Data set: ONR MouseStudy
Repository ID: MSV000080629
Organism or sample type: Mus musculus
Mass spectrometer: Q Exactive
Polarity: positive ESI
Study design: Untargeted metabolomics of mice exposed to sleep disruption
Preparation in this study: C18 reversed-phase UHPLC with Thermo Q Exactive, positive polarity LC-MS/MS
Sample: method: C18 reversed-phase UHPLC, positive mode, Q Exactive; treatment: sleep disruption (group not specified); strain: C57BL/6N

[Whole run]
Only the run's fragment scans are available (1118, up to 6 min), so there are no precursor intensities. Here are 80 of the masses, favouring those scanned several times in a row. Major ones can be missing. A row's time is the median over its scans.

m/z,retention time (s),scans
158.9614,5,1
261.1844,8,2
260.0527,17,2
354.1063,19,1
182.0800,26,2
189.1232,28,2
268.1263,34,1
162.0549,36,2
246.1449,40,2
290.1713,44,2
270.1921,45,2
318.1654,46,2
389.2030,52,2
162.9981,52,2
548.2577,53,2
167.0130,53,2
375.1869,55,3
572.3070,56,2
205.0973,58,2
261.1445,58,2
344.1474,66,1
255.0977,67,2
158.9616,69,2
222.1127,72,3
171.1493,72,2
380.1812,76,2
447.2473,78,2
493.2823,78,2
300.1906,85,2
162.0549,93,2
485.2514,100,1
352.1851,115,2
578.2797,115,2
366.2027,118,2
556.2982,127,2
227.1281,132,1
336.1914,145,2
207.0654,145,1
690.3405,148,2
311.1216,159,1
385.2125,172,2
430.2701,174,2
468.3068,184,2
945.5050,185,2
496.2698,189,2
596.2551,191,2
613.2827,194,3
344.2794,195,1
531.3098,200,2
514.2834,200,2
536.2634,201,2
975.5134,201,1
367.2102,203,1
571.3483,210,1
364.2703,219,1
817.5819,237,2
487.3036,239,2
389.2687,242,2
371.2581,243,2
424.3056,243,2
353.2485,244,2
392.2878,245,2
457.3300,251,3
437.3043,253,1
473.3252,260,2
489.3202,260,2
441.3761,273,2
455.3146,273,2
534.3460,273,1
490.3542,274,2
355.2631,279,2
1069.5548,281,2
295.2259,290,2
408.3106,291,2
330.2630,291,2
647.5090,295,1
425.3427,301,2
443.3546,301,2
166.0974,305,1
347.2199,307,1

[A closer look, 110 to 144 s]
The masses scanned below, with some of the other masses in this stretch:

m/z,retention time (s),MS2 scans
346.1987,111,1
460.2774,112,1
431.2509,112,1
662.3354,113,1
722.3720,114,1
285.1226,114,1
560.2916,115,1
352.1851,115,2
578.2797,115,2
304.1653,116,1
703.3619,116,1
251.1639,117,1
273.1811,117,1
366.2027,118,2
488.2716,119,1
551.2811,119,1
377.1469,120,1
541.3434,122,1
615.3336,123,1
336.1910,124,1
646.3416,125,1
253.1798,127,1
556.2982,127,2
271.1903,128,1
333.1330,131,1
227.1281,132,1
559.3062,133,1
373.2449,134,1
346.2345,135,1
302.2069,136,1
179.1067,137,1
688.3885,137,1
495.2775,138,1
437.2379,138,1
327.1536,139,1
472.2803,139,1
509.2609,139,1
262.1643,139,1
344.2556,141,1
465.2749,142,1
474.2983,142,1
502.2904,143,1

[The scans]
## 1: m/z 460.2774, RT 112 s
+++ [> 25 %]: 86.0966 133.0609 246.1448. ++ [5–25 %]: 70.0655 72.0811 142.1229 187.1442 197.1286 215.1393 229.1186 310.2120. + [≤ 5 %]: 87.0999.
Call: Ion C20H38N5O7+, likely [M+H]+ of C20H37N5O7; structure open. Confidence 0.99.

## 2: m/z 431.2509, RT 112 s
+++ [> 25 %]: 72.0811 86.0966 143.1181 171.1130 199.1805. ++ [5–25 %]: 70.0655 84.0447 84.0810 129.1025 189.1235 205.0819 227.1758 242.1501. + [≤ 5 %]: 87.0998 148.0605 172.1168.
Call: Fragment formulas: 199.1805 C11H23N2O+, 171.1130 C8H15N2O2+, 86.0966 C5H12N+. Ion C19H35N4O7+, likely [M+H]+ of C19H34N4O7; structure open. Confidence 0.93.

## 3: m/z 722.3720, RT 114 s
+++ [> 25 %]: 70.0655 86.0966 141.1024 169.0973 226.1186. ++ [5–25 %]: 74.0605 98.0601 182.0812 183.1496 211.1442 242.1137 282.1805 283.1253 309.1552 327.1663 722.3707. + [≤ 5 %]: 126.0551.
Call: Composition C33H52N7O11+; not identified further. Confidence 0.93. Likely class: Polypeptides.

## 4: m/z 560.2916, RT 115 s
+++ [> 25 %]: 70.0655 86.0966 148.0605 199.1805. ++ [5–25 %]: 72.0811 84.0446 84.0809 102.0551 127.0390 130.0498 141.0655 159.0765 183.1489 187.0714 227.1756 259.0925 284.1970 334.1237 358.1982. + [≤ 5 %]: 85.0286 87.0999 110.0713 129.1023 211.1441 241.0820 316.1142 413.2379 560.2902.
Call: Ion C24H42N5O10+, likely [M+H]+ of C24H41N5O10; structure open. Confidence 0.98. Likely class: Polypeptides.

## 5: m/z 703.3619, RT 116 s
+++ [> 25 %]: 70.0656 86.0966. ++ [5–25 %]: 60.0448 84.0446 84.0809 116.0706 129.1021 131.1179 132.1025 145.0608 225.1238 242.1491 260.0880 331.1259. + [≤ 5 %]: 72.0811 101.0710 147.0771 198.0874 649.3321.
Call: Peaks explained: 242.1491 C11H20N3O3+, 131.1179 C6H15N2O+, 86.0966 C5H12N+, 70.0656 C4H8N+. Ion C29H51N8O12+, likely [M+H]+ of C29H50N8O12; structure open. Confidence 0.88.

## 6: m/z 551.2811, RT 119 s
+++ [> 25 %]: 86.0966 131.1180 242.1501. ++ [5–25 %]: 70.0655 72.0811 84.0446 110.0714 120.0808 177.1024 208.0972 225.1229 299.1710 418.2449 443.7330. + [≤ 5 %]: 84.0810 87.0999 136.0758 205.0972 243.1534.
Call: Assigned product ions: 131.1180 C6H15N2O+, 86.0966 C5H12N+. Ion C25H39N6O8+, likely [M+H]+ of C25H38N6O8; structure open. Confidence 0.99. Likely class: Polypeptides.
Chance of each structure for C25H38N6O8 [M+H]+:
CC(C)CC(N)C(=O)NC(CCC(N)=O)C(=O)NCC(=O)NC(Cc1ccccc1)C(=O)NC(CO)C(=O)O (in silico) (21%)
other (79%)

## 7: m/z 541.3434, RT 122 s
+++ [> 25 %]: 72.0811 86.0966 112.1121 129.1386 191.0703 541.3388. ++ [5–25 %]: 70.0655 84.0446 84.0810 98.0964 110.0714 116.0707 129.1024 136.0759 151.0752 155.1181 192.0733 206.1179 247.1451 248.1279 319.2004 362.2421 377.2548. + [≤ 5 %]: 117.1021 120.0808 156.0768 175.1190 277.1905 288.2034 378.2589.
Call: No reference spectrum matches. No confident formula. Small ions: 129.1386 C7H17N2+, 112.1121 C7H14N+, 86.0966 C5H12N+, 72.0811 C4H10N+, 70.0655 C4H8N+. Commonly read as 86.0966 (leucine or isoleucine immonium), 70.0655 (proline immonium), though other structures fit.

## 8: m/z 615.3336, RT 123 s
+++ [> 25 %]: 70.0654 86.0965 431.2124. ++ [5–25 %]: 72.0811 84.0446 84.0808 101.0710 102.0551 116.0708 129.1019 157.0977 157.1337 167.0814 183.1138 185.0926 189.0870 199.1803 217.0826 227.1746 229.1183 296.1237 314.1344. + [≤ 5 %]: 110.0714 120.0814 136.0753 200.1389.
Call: Ion C27H47N6O10+, likely [M+H]+ of C27H46N6O10; structure open. Confidence 0.90.

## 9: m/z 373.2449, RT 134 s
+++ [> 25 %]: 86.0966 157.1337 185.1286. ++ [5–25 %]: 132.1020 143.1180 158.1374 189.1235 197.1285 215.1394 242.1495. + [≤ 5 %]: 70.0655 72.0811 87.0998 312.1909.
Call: Assigned ions: 157.1337 C8H17N2O+, 86.0966 C5H12N+. Ion C17H33N4O5+, likely [M+H]+ of C17H32N4O5; structure open. Confidence 0.98.

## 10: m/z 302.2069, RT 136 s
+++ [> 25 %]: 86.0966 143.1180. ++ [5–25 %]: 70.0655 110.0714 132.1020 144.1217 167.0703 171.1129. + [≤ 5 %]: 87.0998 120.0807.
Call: Fragment formulas: 143.1180 C7H15N2O+, 132.1020 C6H14NO2+, 86.0966 C5H12N+, 70.0655 C4H8N+. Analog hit: ValylIsoleucine | CCC(C)C(NC(=O)C(N)C(C)C)C(=O)O | [M+H]+ | delta +71.0371 | +C3H5NO. Likely C14H27N3O4, observed as [M+H]+. The scaffold is a hypothesis.

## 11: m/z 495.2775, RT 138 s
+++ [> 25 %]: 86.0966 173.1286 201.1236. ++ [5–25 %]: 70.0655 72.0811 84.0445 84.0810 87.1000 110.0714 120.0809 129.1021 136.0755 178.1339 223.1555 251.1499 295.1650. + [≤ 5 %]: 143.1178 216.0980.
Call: Ion C24H39N4O7+, likely [M+H]+ of C24H38N4O7; structure open. Confidence 0.98.
Chance of each structure for C24H38N4O7 [M+H]+:
CCC(C)C(NC(=O)C(N)CO)C(=O)NC(C(=O)NC(Cc1ccc(O)cc1)C(=O)O)C(C)CC (in silico) (6%)
CCC(C)C(NC(=O)C(N)CO)C(=O)NC(CC(C)C)C(=O)NC(Cc1ccc(O)cc1)C(=O)O (in silico) (4%)
other (90%)

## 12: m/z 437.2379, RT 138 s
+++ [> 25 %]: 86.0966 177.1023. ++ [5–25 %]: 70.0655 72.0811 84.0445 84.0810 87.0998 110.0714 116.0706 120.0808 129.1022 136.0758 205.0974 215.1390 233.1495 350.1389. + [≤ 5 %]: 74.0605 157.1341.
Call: Ion C21H33N4O6+, likely [M+H]+ of C21H32N4O6; structure open. Confidence 0.91.

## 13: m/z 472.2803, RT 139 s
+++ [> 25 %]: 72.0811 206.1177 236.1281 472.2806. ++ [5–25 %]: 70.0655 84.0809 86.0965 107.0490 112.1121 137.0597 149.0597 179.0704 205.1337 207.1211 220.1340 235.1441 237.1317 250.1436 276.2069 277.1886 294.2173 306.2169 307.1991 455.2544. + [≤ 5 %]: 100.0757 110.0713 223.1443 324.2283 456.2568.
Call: Assigned ions: 206.1177 C12H16NO2+, 72.0811 C4H10N+. Ion C26H38N3O5+, likely [M+H]+ of C26H37N3O5; structure open. Confidence 0.94. Likely class: Phenols.
Chance of each structure for C26H37N3O5 [M+H]+:
COc1cc(CCC(=O)NCCCN(CCCCN)C(=O)CCc2ccc(O)cc2)ccc1O (in silico) (12%)
COc1cc(CCC(=O)N(CCCCN)CCCNC(=O)CCc2ccc(O)cc2)ccc1O (in silico) (5%)
other (83%)

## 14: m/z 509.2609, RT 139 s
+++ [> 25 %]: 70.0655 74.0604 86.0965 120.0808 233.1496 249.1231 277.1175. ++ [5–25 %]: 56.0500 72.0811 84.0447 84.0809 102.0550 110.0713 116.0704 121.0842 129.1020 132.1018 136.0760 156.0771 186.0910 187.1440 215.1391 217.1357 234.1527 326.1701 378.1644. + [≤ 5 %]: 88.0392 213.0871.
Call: Ion C24H37N4O8+, likely [M+H]+ of C24H36N4O8; structure open. Confidence 0.95.

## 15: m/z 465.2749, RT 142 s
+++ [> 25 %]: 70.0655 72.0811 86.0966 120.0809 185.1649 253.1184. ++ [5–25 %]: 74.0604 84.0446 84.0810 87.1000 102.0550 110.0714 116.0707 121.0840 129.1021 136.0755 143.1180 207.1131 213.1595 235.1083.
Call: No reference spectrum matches. Tentative formulas, best first: C28H37N2O4+, score 0.56. Top candidate: [M+H]+ of C28H36N2O4. Small ions: 120.0809 C8H10N+, 116.0707 C5H10NO2+, 86.0966 C5H12N+, 72.0811 C4H10N+, 70.0655 C4H8N+. Commonly read as 120.0809 (phenylalanine immonium), 86.0966 (leucine or isoleucine immonium), 70.0655 (proline immonium), though other structures fit.

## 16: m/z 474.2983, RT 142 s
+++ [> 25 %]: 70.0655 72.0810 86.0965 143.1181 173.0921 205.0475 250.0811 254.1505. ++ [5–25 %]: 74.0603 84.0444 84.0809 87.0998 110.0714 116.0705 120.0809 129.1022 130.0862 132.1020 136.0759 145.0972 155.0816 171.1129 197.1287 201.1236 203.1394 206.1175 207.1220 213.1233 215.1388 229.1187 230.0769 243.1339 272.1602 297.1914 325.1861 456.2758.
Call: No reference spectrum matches. No confident formula. Small ions: 173.0921 C7H13N2O3+, 143.1181 C7H15N2O+, 86.0965 C5H12N+, 72.0810 C4H10N+, 70.0655 C4H8N+. Commonly read as 86.0965 (leucine or isoleucine immonium), 70.0655 (proline immonium), though other structures fit.

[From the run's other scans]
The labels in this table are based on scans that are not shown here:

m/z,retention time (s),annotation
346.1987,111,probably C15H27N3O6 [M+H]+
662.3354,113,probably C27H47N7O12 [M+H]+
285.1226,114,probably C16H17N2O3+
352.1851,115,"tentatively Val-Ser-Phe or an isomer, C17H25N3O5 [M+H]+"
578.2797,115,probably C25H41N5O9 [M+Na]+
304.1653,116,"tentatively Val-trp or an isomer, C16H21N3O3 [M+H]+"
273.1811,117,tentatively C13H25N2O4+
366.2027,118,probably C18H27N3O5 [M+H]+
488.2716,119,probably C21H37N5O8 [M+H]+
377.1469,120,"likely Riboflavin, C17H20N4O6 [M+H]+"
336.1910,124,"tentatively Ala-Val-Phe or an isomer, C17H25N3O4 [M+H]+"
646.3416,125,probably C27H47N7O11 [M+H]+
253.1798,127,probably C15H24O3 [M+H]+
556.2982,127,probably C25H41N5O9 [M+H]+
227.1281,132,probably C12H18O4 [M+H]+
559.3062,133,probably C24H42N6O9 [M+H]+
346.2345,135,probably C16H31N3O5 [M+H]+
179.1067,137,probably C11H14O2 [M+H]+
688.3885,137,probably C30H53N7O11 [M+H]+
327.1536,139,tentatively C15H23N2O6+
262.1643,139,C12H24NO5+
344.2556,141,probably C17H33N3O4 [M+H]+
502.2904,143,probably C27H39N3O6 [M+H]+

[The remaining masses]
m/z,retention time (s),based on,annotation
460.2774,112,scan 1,probably C20H37N5O7 [M+H]+
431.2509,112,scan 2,probably C19H34N4O7 [M+H]+
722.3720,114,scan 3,C33H52N7O11+
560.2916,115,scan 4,probably C24H41N5O10 [M+H]+
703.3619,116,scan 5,probably C29H50N8O12 [M+H]+
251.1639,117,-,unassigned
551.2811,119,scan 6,probably C25H38N6O8 [M+H]+
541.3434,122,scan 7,unassigned
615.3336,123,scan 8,probably C27H46N6O10 [M+H]+
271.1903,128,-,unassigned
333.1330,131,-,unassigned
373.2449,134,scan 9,probably C17H32N4O5 [M+H]+
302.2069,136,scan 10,probably C14H27N3O4 [M+H]+
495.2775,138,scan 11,probably C24H38N4O7 [M+H]+
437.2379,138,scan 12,probably C21H32N4O6 [M+H]+
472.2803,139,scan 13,probably C26H37N3O5 [M+H]+
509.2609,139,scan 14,probably C24H36N4O8 [M+H]+
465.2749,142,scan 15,unassigned
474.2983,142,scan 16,unassigned